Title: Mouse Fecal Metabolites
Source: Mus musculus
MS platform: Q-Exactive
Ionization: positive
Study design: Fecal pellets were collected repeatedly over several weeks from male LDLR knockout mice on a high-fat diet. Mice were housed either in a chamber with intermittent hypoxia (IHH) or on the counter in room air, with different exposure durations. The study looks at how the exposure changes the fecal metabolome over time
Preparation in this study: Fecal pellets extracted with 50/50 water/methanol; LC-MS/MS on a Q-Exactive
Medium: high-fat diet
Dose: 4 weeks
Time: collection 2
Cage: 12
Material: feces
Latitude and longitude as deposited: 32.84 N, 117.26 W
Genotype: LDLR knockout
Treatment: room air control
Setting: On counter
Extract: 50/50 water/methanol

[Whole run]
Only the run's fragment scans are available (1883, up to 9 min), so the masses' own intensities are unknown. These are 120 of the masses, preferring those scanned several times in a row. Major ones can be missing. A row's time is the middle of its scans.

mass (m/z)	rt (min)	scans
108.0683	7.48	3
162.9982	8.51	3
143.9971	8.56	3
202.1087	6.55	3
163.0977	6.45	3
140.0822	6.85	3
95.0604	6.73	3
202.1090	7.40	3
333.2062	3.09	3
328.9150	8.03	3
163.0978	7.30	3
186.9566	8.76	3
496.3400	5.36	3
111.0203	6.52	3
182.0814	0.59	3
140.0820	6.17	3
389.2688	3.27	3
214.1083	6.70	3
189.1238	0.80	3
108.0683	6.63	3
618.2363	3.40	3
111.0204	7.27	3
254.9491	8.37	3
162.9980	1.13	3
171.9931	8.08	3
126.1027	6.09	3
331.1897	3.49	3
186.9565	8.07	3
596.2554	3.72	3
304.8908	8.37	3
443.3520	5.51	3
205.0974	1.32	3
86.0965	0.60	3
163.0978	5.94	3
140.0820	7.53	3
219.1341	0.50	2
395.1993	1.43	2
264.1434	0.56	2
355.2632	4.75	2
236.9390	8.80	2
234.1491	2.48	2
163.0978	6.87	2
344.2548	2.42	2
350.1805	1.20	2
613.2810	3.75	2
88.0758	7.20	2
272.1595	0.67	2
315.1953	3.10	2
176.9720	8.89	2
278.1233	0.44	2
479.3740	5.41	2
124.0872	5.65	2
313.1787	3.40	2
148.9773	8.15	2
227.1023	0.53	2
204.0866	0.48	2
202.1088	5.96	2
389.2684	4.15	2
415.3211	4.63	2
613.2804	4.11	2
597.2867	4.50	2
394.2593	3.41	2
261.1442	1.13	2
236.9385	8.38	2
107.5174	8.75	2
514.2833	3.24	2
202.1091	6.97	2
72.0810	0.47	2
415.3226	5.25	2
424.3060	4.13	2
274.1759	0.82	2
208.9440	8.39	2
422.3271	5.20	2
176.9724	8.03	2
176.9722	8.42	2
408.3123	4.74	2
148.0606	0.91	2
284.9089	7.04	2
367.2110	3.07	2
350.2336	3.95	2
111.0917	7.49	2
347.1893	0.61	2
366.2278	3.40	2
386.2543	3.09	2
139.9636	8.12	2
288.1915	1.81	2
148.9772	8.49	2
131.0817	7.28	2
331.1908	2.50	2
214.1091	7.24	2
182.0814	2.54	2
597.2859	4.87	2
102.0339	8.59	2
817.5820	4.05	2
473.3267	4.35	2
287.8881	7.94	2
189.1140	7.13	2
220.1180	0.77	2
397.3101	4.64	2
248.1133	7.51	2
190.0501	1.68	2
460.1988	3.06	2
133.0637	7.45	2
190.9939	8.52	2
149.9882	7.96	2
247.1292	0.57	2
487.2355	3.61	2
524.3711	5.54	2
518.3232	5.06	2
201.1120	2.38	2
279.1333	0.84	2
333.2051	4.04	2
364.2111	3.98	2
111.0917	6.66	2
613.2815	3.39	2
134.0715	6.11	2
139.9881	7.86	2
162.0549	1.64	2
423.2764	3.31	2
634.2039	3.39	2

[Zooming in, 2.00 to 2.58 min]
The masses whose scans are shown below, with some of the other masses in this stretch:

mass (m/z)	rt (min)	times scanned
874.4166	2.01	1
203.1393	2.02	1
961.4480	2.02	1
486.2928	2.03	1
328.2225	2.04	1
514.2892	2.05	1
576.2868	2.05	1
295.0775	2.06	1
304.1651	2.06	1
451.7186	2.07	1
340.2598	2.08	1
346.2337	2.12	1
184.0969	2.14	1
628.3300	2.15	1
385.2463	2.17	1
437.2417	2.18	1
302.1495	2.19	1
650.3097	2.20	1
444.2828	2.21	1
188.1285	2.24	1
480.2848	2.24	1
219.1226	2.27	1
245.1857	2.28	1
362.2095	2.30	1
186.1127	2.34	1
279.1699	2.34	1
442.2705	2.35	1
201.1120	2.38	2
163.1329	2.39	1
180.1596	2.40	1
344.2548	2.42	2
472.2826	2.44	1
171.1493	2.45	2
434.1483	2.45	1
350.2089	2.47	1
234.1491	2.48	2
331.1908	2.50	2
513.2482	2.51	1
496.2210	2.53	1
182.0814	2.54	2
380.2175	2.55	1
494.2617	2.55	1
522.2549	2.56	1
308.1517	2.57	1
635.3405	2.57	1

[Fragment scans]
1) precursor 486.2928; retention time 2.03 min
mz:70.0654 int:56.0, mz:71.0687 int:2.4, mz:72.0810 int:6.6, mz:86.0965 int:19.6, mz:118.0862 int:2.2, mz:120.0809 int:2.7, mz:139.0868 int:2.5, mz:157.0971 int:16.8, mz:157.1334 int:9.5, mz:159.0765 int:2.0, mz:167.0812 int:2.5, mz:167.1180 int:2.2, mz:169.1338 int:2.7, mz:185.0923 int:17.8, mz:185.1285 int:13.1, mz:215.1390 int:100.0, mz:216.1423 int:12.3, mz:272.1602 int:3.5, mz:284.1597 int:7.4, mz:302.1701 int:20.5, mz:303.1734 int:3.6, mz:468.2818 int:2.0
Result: Likely formula C22H39N5O7 ([M+H]+, ion C22H40N5O7+). Estimated probability 1.00. Likely class: Polypeptides.
Peak assignments: 70.0654 C4H8N+ | 72.0810 C4H10N+ | 86.0965 C5H12N+ | 157.0971 C7H13N2O2+ | 157.1334 C8H17N2O+ | 185.0923 C8H13N2O3+ | 185.1285 C9H17N2O2+ | 215.1390 C10H19N2O3+ | 284.1597 C13H22N3O4+ | 302.1701 C13H24N3O5+
Candidates for C22H39N5O7 [M+H]+, with the chance of each: 0.06 CC(C)CC(NC(=O)C(C)N)C(=O)NC(CO)C(=O)N1CCCC1C(=O)NC(C(=O)O)C(C)C (in silico) | 0.06 CC(C)CC(N)C(=O)NC(C)C(=O)NC(CO)C(=O)N1CCCC1C(=O)NC(C(=O)O)C(C)C (in silico) | 0.88 none of these

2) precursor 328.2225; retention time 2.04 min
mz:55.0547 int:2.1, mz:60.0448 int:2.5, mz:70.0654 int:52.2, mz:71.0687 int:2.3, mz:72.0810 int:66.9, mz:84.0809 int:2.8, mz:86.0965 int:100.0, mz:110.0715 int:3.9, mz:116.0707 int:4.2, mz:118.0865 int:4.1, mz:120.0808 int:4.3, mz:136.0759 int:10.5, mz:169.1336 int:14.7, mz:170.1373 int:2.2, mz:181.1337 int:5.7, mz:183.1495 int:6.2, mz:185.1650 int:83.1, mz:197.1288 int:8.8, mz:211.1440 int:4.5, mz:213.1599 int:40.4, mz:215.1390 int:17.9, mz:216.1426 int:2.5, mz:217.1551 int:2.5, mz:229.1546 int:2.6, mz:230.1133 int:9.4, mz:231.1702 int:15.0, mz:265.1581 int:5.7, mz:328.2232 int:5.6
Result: Likely formula C16H29N3O4 ([M+H]+, ion C16H30N3O4+). Estimated probability 1.00. Likely class: Carboxylic acids and derivatives.
Peak assignments: 70.0654 C4H8N+ | 72.0810 C4H10N+ | 86.0965 C5H12N+ | 116.0707 C5H10NO2+ | 118.0865 C5H12NO2+ | 120.0808 C8H10N+ | 136.0759 C8H10NO+ | 169.1336 C9H17N2O+ | 181.1337 C10H17N2O+ | 183.1495 C10H19N2O+ | 185.1650 C10H21N2O+ | 197.1288 C10H17N2O2+ | 211.1440 C11H19N2O2+ | 213.1599 C11H21N2O2+ | 215.1390 C10H19N2O3+ | 230.1133 C9H16N3O4+ loss of C7H14 | 231.1702 C11H23N2O3+ loss of C5H7NO | 328.2232 precursor
Candidates for C16H29N3O4 [M+H]+, with the chance of each: 0.08 Ile-Val-Pro, CCC(C)C(N)C(=O)NC(C(=O)N1CCCC1C(=O)O)C(C)C | 0.05 Leu-Val-Pro, CC(C)CC(N)C(=O)NC(C(=O)N1CCCC1C(=O)O)C(C)C | 0.87 none of these

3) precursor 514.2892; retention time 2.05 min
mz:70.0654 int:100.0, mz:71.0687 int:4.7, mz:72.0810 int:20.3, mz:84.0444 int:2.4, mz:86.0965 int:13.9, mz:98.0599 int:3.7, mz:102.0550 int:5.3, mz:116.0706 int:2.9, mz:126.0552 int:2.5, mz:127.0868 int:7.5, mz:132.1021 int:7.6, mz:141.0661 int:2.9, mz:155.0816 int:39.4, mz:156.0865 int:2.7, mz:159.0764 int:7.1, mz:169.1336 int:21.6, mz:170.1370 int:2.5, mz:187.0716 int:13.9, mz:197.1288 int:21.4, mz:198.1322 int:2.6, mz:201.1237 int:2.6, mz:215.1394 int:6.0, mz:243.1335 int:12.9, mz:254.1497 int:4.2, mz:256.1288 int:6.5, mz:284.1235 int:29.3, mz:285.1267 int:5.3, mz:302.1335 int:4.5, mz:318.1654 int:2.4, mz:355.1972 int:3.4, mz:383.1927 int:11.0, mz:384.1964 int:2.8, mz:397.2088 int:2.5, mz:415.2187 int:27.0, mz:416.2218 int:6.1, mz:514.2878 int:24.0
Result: Likely formula C23H39N5O8 ([M+H]+, ion C23H40N5O8+). Estimated probability 0.98.
Peak assignments: 70.0654 C4H8N+ | 72.0810 C4H10N+ | 86.0965 C5H12N+ | 102.0550 C4H8NO2+ | 127.0868 C6H11N2O+ | 132.1021 C6H14NO2+ | 155.0816 C7H11N2O2+ | 159.0764 C6H11N2O3+ | 169.1336 C9H17N2O+ | 187.0716 C7H11N2O4+ | 197.1288 C10H17N2O2+ | 215.1394 C10H19N2O3+ | 243.1335 C11H19N2O4+ | 254.1497 C12H20N3O3+ | 256.1288 C11H18N3O4+ | 284.1235 C12H18N3O5+ | 302.1335 C12H20N3O6+ | 383.1927 C17H27N4O6+ | 415.2187 C18H31N4O7+ loss of C5H9NO | 514.2878 precursor
Candidates for C23H39N5O8 [M+H]+, with the chance of each: 0.09 CC(C)CC(NC(=O)C(CCC(=O)O)NC(=O)CNC(=O)C1CCCN1C(=O)C(N)C(C)C)C(=O)O (in silico) | 0.04 CCC(C)C(NC(=O)C(CCC(=O)O)NC(=O)CNC(=O)C1CCCN1C(=O)C(N)C(C)C)C(=O)O (in silico) | 0.87 none of these

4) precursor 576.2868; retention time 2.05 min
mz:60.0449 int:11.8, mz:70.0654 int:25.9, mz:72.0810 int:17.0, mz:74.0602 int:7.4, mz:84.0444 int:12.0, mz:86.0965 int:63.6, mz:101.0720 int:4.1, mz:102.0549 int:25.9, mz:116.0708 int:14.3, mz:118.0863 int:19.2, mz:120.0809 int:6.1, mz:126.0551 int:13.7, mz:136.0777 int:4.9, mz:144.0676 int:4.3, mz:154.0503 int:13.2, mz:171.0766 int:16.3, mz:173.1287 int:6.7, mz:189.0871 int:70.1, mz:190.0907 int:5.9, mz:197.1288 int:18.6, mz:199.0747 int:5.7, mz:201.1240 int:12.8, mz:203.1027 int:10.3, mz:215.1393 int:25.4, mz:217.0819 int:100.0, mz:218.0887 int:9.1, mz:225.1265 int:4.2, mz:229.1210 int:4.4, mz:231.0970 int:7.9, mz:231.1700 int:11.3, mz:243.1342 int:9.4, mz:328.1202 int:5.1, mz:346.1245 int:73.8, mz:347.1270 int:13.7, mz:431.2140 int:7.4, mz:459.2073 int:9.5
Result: Likely formula C24H41N5O11 ([M+H]+, ion C24H42N5O11+). Estimated probability 0.98. Likely class: Carboxylic acids and derivatives.
Peak assignments: 60.0449 C2H6NO+ | 70.0654 C4H8N+ | 72.0810 C4H10N+ | 74.0602 C3H8NO+ | 84.0444 C4H6NO+ | 86.0965 C5H12N+ | 101.0720 C4H9N2O+ | 102.0549 C4H8NO2+ | 116.0708 C5H10NO2+ | 118.0863 C5H12NO2+ | 120.0809 C8H10N+ | 126.0551 C6H8NO2+ | 154.0503 C7H8NO3+ | 171.0766 C7H11N2O3+ | 173.1287 C8H17N2O2+ | 189.0871 C7H13N2O4+ | 197.1288 C10H17N2O2+ | 199.0747 C13H11O2+ | 201.1240 C9H17N2O3+ | 203.1027 C8H15N2O4+ | 215.1393 C10H19N2O3+ | 217.0819 C8H13N2O5+ | 218.0887 C6H12N5O4+ | 225.1265 C16H17O+ | 231.0970 C9H15N2O5+ | 231.1700 C11H23N2O3+ | 243.1342 C11H19N2O4+ | 346.1245 C13H20N3O8+ | 431.2140 C18H31N4O8+ | 459.2073 C19H31N4O9+

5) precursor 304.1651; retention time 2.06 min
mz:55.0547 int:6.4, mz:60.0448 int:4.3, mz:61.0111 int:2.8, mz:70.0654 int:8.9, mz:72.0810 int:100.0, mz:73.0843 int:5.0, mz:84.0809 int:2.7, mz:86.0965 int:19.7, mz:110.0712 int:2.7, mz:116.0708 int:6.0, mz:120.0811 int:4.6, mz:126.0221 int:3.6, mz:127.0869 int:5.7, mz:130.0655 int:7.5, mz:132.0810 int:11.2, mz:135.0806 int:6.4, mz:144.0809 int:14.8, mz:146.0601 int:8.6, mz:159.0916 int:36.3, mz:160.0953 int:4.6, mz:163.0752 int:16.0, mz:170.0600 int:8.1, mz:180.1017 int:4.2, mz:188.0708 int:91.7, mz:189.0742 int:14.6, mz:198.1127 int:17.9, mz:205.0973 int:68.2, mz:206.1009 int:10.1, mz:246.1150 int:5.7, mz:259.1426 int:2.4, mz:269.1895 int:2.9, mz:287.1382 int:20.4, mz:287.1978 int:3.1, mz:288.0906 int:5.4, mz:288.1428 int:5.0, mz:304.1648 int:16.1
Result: [M+H]+, C16H21N3O3, CC(C)C(N)C(=O)NC(Cc1c[nH]c2ccccc12)C(=O)O, Val-trp [level 2].
Peak assignments: 55.0547 C4H7+ | 60.0448 C2H6NO+ | 70.0654 C4H8N+ | 72.0810 C4H10N+ valine immonium | 84.0809 C5H10N+ | 86.0965 C5H12N+ | 110.0712 C5H8N3+ | 116.0708 C5H10NO2+ | 120.0811 C8H10N+ | 127.0869 C6H11N2O+ | 130.0655 C9H8N+ indolylmethyl (quinolinium) | 132.0810 C9H10N+ from *Cc1c[nH]c2ccccc12 | 135.0806 C9H11O+ | 144.0809 C10H10N+ | 146.0601 C9H8NO+ | 159.0916 C10H11N2+ tryptophan immonium | 163.0752 C10H11O2+ | 170.0600 C11H8NO+ | 180.1017 C10H14NO2+ | 188.0708 C11H10NO2+ from *C(Cc1c[nH]c2ccccc12)C(=O)O | 205.0973 C11H13N2O2+ from *NC(Cc1c[nH]c2ccccc12)C(=O)O | 287.1382 C16H19N2O3+ loss of NH3 | 304.1648 precursor

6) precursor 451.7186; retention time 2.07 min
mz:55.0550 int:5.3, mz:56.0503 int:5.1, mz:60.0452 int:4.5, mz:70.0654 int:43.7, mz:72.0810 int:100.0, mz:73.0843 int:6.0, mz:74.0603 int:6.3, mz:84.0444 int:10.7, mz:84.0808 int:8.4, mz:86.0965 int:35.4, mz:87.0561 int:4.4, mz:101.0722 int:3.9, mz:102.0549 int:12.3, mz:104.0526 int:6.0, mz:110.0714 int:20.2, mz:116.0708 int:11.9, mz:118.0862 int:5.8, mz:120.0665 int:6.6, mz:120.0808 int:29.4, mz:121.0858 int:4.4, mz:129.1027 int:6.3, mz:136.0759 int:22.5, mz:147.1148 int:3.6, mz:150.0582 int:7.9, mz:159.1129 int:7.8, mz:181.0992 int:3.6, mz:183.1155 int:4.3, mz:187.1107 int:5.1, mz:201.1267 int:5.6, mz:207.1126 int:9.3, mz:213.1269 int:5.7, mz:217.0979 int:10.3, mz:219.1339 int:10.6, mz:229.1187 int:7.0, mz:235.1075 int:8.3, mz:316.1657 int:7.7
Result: Low-mass fragments fit 129.1027 C6H13N2O+, 120.0808 C8H10N+, 120.0665 C4H10NO3+, 118.0862 C5H12NO2+, 116.0708 C5H10NO2+, 102.0549 C4H8NO2+, 86.0965 C5H12N+, 84.0808 C5H10N+, 84.0444 C4H6NO+, 74.0603 C3H8NO+, 72.0810 C4H10N+, 70.0654 C4H8N+, 56.0503 C3H6N+, 55.0550 C4H7+. Often a marker: 120.0808 (phenylalanine immonium), 86.0965 (leucine or isoleucine immonium), 70.0654 (proline immonium); isomers are possible.

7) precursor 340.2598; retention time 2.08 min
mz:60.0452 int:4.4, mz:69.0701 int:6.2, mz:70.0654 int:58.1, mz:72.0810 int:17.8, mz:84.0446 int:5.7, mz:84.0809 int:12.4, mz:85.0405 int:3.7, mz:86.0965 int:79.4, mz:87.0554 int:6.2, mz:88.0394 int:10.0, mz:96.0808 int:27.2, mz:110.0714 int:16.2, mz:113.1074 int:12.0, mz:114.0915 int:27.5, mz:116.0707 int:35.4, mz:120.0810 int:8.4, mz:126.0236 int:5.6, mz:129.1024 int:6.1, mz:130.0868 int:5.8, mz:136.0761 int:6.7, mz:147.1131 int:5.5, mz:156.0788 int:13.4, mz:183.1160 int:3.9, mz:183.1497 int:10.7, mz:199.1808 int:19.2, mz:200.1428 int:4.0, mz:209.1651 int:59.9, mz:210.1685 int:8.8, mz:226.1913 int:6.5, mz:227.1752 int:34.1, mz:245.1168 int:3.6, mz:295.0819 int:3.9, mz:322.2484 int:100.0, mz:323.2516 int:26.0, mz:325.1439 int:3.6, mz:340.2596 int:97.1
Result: Ion formula probably C18H34N3O3+. Estimated probability 0.87.
Peak assignments: 60.0452 C2H6NO+ | 69.0701 C5H9+ | 70.0654 C4H8N+ | 72.0810 C4H10N+ | 84.0446 C4H6NO+ | 84.0809 C5H10N+ | 86.0965 C5H12N+ | 87.0554 C3H7N2O+ | 88.0394 C3H6NO2+ | 96.0808 C6H10N+ | 110.0714 C5H8N3+ | 113.1074 C6H13N2+ | 114.0915 C6H12NO+ | 116.0707 C5H10NO2+ | 120.0810 C8H10N+ | 129.1024 C6H13N2O+ | 130.0868 C6H12NO2+ | 136.0761 C8H10NO+ | 147.1131 C6H15N2O2+ | 183.1497 C10H19N2O+ | 199.1808 C11H23N2O+ | 209.1651 C12H21N2O+ | 226.1913 C12H24N3O+ | 227.1752 C12H23N2O2+ | 322.2484 C18H32N3O2+ loss of H2O | 340.2596 precursor
Candidates for C18H33N3O3 [M+H]+, with the chance of each: 0.38 O=C1CCCCCNC(=O)CCCCCNC(=O)CCCCCN1 | 0.62 none of these

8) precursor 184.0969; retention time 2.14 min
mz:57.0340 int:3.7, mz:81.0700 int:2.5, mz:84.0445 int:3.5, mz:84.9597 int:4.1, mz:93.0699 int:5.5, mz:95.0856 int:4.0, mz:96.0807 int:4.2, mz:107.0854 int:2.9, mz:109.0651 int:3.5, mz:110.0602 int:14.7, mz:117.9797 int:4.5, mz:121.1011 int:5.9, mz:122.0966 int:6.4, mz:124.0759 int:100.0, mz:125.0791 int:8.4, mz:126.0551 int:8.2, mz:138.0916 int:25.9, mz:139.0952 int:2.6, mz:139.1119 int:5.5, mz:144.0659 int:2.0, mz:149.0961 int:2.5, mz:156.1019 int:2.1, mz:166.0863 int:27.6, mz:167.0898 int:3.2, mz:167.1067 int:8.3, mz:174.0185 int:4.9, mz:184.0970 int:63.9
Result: Likely formula C9H13NO3 ([M+H]+, ion C9H14NO3+). Estimated probability 0.89.
Peak assignments: 93.0699 C7H9+ loss of C2H5NO3 | 96.0807 C6H10N+ loss of C3H4O3 | 110.0602 C6H8NO+ loss of C3H6O2 | 122.0966 C8H12N+ loss of CH2O3 | 124.0759 C7H10NO+ loss of C2H4O2 | 126.0551 C6H8NO2+ loss of C3H6O | 138.0916 C8H12NO+ loss of CH2O2 | 166.0863 C9H12NO2+ loss of H2O | 184.0970 precursor
Candidates for C9H13NO3 [M+H]+, with the chance of each: 0.07 CC1(C)OC(=O)C2C(=O)NCCC21 | 0.04 O=C(O)CC12CCCN1C(=O)CC2 (in silico) | 0.89 none of these

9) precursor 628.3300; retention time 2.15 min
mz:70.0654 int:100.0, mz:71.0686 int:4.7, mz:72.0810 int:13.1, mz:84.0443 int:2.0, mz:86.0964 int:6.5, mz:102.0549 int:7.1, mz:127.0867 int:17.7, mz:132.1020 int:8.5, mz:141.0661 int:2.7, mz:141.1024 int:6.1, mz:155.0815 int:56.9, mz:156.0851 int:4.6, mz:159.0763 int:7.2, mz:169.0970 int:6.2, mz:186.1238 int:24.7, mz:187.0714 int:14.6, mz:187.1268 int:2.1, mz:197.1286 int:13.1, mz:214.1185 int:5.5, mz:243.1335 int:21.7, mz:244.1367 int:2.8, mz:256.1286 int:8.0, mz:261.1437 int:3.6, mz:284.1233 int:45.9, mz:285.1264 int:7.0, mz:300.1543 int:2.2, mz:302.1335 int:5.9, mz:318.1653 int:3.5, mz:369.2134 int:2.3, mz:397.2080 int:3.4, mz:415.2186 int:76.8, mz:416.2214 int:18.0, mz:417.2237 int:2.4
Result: Likely formula C27H45N7O10 ([M+H]+, ion C27H46N7O10+). Estimated probability 0.93. Likely class: Carboxylic acids and derivatives.
Peak assignments: 70.0654 C4H8N+ | 72.0810 C4H10N+ | 86.0964 C5H12N+ | 102.0549 C4H8NO2+ | 127.0867 C6H11N2O+ | 132.1020 C6H14NO2+ | 141.1024 C7H13N2O+ | 155.0815 C7H11N2O2+ | 159.0763 C6H11N2O3+ | 169.0970 C8H13N2O2+ | 186.1238 C8H16N3O2+ | 187.0714 C7H11N2O4+ | 197.1286 C10H17N2O2+ | 214.1185 C9H16N3O3+ | 243.1335 C11H19N2O4+ | 256.1286 C11H18N3O4+ | 284.1233 C12H18N3O5+ | 415.2186 C18H31N4O7+

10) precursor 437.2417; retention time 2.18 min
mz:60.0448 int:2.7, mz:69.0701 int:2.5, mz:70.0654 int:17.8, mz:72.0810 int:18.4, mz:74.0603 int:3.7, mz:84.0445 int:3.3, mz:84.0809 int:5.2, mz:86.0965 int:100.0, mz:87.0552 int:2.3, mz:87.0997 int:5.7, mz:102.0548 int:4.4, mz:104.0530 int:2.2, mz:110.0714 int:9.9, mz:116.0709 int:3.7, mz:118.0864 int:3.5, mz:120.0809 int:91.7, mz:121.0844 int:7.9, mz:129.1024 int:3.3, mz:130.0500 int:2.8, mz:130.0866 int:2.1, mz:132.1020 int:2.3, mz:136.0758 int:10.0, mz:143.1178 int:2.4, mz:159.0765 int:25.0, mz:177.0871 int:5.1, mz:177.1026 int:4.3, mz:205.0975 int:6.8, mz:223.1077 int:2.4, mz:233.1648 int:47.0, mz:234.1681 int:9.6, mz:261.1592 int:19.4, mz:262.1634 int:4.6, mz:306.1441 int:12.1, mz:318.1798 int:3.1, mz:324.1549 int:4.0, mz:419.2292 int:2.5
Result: Likely formula C21H32N4O6 ([M+H]+, ion C21H33N4O6+). Estimated probability 0.98. Likely class: Polypeptides.
Peak assignments: 70.0654 C4H8N+ | 72.0810 C4H10N+ | 84.0809 C5H10N+ | 86.0965 C5H12N+ | 102.0548 C4H8NO2+ | 110.0714 C5H8N3+ | 120.0809 C8H10N+ | 136.0758 C8H10NO+ | 159.0765 C6H11N2O3+ | 177.0871 C6H13N2O4+ | 177.1026 C10H13N2O+ | 205.0975 C11H13N2O2+ | 233.1648 C14H21N2O+ | 261.1592 C15H21N2O2+ | 306.1441 C15H20N3O4+ | 324.1549 C15H22N3O5+
Candidates for C21H32N4O6 [M+H]+, with the chance of each: 0.13 CC(C)CC(NC(=O)C(N)Cc1ccccc1)C(=O)NC(C)C(=O)NC(CO)C(=O)O (in silico) | 0.04 CCC(C)C(NC(=O)C(N)Cc1ccccc1)C(=O)NC(C)C(=O)NC(CO)C(=O)O (in silico) | 0.83 none of these

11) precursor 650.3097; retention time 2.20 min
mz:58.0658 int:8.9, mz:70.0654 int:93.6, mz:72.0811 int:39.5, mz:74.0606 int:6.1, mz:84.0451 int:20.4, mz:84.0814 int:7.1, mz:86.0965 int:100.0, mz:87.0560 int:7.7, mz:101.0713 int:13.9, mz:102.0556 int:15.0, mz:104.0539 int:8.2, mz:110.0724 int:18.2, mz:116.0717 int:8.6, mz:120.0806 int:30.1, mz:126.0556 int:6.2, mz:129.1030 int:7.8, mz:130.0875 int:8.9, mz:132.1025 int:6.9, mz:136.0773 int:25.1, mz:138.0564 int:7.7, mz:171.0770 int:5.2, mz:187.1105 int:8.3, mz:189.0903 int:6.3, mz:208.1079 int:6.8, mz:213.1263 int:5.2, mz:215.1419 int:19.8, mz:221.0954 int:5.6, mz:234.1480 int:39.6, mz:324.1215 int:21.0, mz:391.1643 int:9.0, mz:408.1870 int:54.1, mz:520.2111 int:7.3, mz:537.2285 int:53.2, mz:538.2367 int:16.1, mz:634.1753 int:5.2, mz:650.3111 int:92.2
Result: Appears at about the same time as scan 9, and the two masses fit one molecule, C27H45N7O10, as [M+H]+ there and [M+Na]+ here. So this ion is probably C27H45N7NaO10+.
Peak assignments: 58.0658 C3H8N+ | 70.0654 C4H8N+ | 72.0811 C4H10N+ | 74.0606 C3H8NO+ | 84.0451 C4H6NO+ | 84.0814 C5H10N+ | 86.0965 C5H12N+ | 87.0560 C3H7N2O+ | 101.0713 C4H9N2O+ | 102.0556 C4H8NO2+ | 116.0717 C5H10NO2+ | 120.0806 C8H10N+ | 126.0556 C6H8NO2+ | 129.1030 C6H13N2O+ | 132.1025 C6H14NO2+ | 189.0903 C12H13O2+ | 208.1079 C10H14N3O2+ | 221.0954 C16H13O+ | 520.2111 C20H31N7NaO8+ | 650.3111 precursor

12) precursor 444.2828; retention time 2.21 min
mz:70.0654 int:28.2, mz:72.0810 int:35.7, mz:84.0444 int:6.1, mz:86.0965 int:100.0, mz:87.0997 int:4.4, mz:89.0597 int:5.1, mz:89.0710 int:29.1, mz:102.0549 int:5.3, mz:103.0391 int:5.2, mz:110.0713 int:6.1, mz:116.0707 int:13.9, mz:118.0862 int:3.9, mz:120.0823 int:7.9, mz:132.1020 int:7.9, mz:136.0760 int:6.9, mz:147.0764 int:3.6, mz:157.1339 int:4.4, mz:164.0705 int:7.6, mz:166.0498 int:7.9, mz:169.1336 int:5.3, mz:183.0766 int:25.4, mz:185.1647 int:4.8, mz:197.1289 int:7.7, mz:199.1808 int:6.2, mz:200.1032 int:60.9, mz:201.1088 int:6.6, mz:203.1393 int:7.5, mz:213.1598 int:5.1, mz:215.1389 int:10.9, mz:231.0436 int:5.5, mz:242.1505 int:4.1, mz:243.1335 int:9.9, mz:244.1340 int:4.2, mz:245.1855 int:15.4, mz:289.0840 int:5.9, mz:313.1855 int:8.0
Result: Likely formula C20H37N5O6 ([M+H]+, ion C20H38N5O6+). Estimated probability 0.95.
Peak assignments: 70.0654 C4H8N+ | 72.0810 C4H10N+ | 84.0444 C4H6NO+ | 86.0965 C5H12N+ | 89.0597 C4H9O2+ | 89.0710 C3H9N2O+ | 102.0549 C4H8NO2+ | 103.0391 C4H7O3+ | 110.0713 C5H8N3+ | 116.0707 C5H10NO2+ | 132.1020 C6H14NO2+ | 136.0760 C8H10NO+ | 157.1339 C8H17N2O+ | 164.0705 C9H10NO2+ | 166.0498 C8H8NO3+ | 169.1336 C9H17N2O+ | 183.0766 C8H11N2O3+ | 185.1647 C10H21N2O+ | 197.1289 C10H17N2O2+ | 199.1808 C11H23N2O+ | 200.1032 C8H14N3O3+ | 203.1393 C9H19N2O3+ | 213.1598 C11H21N2O2+ | 215.1389 C10H19N2O3+ | 242.1505 C11H20N3O3+ | 243.1335 C11H19N2O4+ | 245.1855 C12H25N2O3+ | 313.1855 C14H25N4O4+

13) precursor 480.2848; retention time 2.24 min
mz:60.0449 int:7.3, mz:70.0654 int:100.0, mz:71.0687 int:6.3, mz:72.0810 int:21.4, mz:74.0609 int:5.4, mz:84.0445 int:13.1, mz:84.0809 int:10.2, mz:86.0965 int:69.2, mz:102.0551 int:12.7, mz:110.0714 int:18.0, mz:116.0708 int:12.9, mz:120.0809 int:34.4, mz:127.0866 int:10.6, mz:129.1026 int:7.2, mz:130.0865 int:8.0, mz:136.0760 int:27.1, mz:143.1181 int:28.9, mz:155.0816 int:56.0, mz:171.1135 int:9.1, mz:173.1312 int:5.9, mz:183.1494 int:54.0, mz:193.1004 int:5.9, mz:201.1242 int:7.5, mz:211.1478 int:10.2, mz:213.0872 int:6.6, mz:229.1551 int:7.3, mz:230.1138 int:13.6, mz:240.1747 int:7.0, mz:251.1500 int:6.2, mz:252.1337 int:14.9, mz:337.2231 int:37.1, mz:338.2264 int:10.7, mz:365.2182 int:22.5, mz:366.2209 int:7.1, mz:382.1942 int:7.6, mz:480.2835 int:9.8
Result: Likely formula C23H37N5O6 ([M+H]+, ion C23H38N5O6+). Estimated probability 0.98.
Peak assignments: 60.0449 C2H6NO+ | 70.0654 C4H8N+ | 72.0810 C4H10N+ | 74.0609 C3H8NO+ | 84.0445 C4H6NO+ | 84.0809 C5H10N+ | 86.0965 C5H12N+ | 102.0551 C4H8NO2+ | 110.0714 C5H8N3+ | 116.0708 C5H10NO2+ | 120.0809 C8H10N+ | 127.0866 C6H11N2O+ | 129.1026 C6H13N2O+ | 130.0865 C6H12NO2+ | 136.0760 C8H10NO+ | 143.1181 C7H15N2O+ | 155.0816 C7H11N2O2+ | 171.1135 C8H15N2O2+ | 183.1494 C10H19N2O+ | 193.1004 C15H13+ | 201.1242 C9H17N2O3+ | 211.1478 C16H19+ | 213.0872 C9H13N2O4+ | 229.1551 C11H21N2O3+ | 230.1138 C9H16N3O4+ | 240.1747 C17H22N+ | 252.1337 C12H18N3O3+ | 337.2231 C17H29N4O3+ | 365.2182 C18H29N4O4+ | 480.2835 precursor
Candidates for C23H37N5O6 [M+H]+, with the chance of each: 0.45 CCC(C)C(NC(=O)C1CCCN1C(=O)CNC(=O)C1CCCN1)C(=O)N1CCCC1C(=O)O | 0.05 CC(C)CC(NC(=O)C1CCCN1C(=O)CNC(=O)C1CCCN1)C(=O)N1CCCC1C(=O)O (in silico) | 0.50 none of these

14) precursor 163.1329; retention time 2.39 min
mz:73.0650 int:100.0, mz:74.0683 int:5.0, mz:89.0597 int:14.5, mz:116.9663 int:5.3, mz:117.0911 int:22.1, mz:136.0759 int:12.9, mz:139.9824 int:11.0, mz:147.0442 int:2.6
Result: Likely Diethylene glycol diethyl ether, CCOCCOCCOCC (C8H18O3, [M+H]+). Estimated probability 0.71. Likely class: Organooxygen compounds.
Peak assignments: 73.0650 C4H9O+ from *CCOCC | 89.0597 C4H9O2+ from *OCCOCC | 117.0911 C6H13O2+ loss of C2H6O
Candidates for C8H18O3 [M+H]+, with the chance of each: 0.71 Diethylene glycol diethyl ether, CCOCCOCCOCC | 0.29 none of these

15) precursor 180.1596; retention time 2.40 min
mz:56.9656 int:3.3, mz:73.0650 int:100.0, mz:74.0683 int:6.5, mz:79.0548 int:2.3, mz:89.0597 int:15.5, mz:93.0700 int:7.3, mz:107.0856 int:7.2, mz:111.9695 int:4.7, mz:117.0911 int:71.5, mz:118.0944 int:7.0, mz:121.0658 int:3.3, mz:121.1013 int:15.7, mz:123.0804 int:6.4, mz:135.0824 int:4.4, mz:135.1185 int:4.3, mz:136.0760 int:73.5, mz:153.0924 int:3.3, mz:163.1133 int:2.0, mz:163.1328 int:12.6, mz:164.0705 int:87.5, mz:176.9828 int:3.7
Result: Comes out with scan 14, and together they fit one molecule, C8H18O3, as [M+H]+ there and [M+NH4]+ here. That would make the ion C8H22NO3+.
Peak assignments: 73.0650 C4H9O+ | 89.0597 C4H9O2+ | 93.0700 C7H9+ | 117.0911 C6H13O2+ | 163.1328 C8H19O3+ loss of NH3

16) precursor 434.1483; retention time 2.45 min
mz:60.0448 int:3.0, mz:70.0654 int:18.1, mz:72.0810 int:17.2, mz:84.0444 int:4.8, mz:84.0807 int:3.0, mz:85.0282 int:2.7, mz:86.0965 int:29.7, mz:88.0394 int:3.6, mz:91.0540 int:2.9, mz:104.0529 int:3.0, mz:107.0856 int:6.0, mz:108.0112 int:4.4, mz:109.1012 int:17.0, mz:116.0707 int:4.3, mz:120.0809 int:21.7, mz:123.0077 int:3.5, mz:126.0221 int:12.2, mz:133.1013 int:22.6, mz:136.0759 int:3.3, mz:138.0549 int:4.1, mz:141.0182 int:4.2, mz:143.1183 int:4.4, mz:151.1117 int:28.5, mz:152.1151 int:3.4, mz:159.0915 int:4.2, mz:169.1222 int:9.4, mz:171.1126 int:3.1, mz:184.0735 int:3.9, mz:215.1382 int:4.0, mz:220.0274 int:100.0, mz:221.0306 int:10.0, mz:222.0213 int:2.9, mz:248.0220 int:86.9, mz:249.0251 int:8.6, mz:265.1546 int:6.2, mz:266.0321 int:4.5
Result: Low-mass fragments fit 133.1013 C10H13+, 120.0809 C8H10N+, 109.1012 C8H13+, 107.0856 C8H11+, 86.0965 C5H12N+, 72.0810 C4H10N+, 70.0654 C4H8N+. Often a marker: 120.0809 (phenylalanine immonium), 70.0654 (proline immonium); isomers are possible. Candidate ion formulas, none certain: C18H28NO9S+, score 0.29; C20H25N3O6P+, score 0.09.

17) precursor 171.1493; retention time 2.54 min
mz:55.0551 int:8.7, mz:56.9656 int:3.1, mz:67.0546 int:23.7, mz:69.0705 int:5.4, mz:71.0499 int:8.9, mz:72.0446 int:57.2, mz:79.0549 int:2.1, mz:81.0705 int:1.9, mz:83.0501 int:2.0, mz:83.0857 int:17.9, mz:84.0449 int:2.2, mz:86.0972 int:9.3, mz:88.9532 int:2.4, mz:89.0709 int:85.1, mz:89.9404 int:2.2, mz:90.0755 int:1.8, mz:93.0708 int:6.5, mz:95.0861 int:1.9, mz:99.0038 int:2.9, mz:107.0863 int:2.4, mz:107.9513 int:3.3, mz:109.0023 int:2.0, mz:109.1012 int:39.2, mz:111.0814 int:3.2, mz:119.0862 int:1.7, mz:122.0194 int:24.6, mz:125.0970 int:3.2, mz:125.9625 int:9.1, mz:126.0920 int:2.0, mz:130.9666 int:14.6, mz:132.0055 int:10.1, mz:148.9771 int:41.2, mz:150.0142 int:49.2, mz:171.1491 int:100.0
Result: Tentatively 3-Cyclohexyl-1,1-dimethylurea, CN(C)C(=O)NC1CCCCC1 (C9H18N2O, [M+H]+). Estimated probability 0.61.
Peak assignments: 55.0551 C4H7+ | 67.0546 C5H7+ | 69.0705 C5H9+ | 71.0499 C4H7O+ | 72.0446 C3H6NO+ loss of C6H13N | 83.0857 C6H11+ loss of C3H8N2O | 86.0972 C5H12N+ loss of C4H7NO | 89.0709 C3H9N2O+ loss of C6H10 | 93.0708 C7H9+ | 109.1012 C8H13+ loss of CH6N2O | 171.1491 precursor
Candidates for C9H18N2O [M+H]+, with the chance of each: 0.61 3-Cyclohexyl-1,1-dimethylurea, CN(C)C(=O)NC1CCCCC1 | 0.39 none of these

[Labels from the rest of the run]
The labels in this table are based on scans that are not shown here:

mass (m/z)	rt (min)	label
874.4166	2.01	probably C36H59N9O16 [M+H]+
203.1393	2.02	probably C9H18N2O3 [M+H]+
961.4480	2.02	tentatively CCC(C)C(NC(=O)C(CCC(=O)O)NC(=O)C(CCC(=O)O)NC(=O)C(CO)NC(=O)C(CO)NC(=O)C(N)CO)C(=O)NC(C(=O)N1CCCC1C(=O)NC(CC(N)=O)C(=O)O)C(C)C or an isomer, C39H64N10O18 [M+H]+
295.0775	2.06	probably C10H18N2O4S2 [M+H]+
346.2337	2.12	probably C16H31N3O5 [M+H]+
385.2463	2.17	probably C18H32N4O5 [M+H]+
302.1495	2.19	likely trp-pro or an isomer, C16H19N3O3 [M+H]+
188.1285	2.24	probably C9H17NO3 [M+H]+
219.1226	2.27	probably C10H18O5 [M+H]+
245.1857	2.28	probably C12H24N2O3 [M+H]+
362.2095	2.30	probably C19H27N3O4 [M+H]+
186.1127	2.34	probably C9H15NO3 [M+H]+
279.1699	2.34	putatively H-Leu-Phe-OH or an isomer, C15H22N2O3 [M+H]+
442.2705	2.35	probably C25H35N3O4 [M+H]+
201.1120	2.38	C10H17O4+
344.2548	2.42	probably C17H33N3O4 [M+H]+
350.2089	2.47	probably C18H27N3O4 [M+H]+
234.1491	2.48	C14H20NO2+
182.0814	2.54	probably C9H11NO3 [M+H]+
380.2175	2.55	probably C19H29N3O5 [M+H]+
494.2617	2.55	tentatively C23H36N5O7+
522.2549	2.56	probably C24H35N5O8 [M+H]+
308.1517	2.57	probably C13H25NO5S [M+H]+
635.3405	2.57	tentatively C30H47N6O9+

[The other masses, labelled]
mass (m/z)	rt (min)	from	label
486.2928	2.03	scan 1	probably C22H39N5O7 [M+H]+
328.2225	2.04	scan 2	probably C16H29N3O4 [M+H]+
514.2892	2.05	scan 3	probably C23H39N5O8 [M+H]+
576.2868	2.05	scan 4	probably C24H41N5O11 [M+H]+
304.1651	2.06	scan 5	putatively Val-trp, C16H21N3O3 [M+H]+
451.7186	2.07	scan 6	unassigned
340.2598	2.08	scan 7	tentatively C18H34N3O3+
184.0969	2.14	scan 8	probably C9H13NO3 [M+H]+
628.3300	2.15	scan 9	probably C27H45N7O10 [M+H]+
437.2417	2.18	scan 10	probably C21H32N4O6 [M+H]+
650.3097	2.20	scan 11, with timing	probably [M+Na]+ of the molecule that gives 628.3300 (C27H45N7O10)
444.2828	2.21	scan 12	probably C20H37N5O6 [M+H]+
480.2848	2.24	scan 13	probably C23H37N5O6 [M+H]+
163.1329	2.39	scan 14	likely Diethylene glycol diethyl ether, C8H18O3 [M+H]+, usually a lab contaminant
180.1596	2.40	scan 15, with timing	probably [M+NH4]+ of the molecule that gives 163.1329 (likely Diethylene glycol diethyl ether), usually a lab contaminant
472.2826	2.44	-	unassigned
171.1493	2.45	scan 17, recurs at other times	tentatively 3-Cyclohexyl-1,1-dimethylurea, C9H18N2O [M+H]+ (perhaps background, or a peak's tail)
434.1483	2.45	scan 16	unassigned
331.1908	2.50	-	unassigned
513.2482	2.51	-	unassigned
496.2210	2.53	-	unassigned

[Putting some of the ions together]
- At 2.15 min, 2 masses probably come from one molecule, C27H45N7O10: 628.3300 [M+H]+ and 650.3097 [M+Na]+.
- At 2.39 min, 2 masses probably come from one molecule, likely Diethylene glycol diethyl ether (C8H18O3), usually a lab contaminant: 163.1329 [M+H]+ and 180.1596 [M+NH4]+.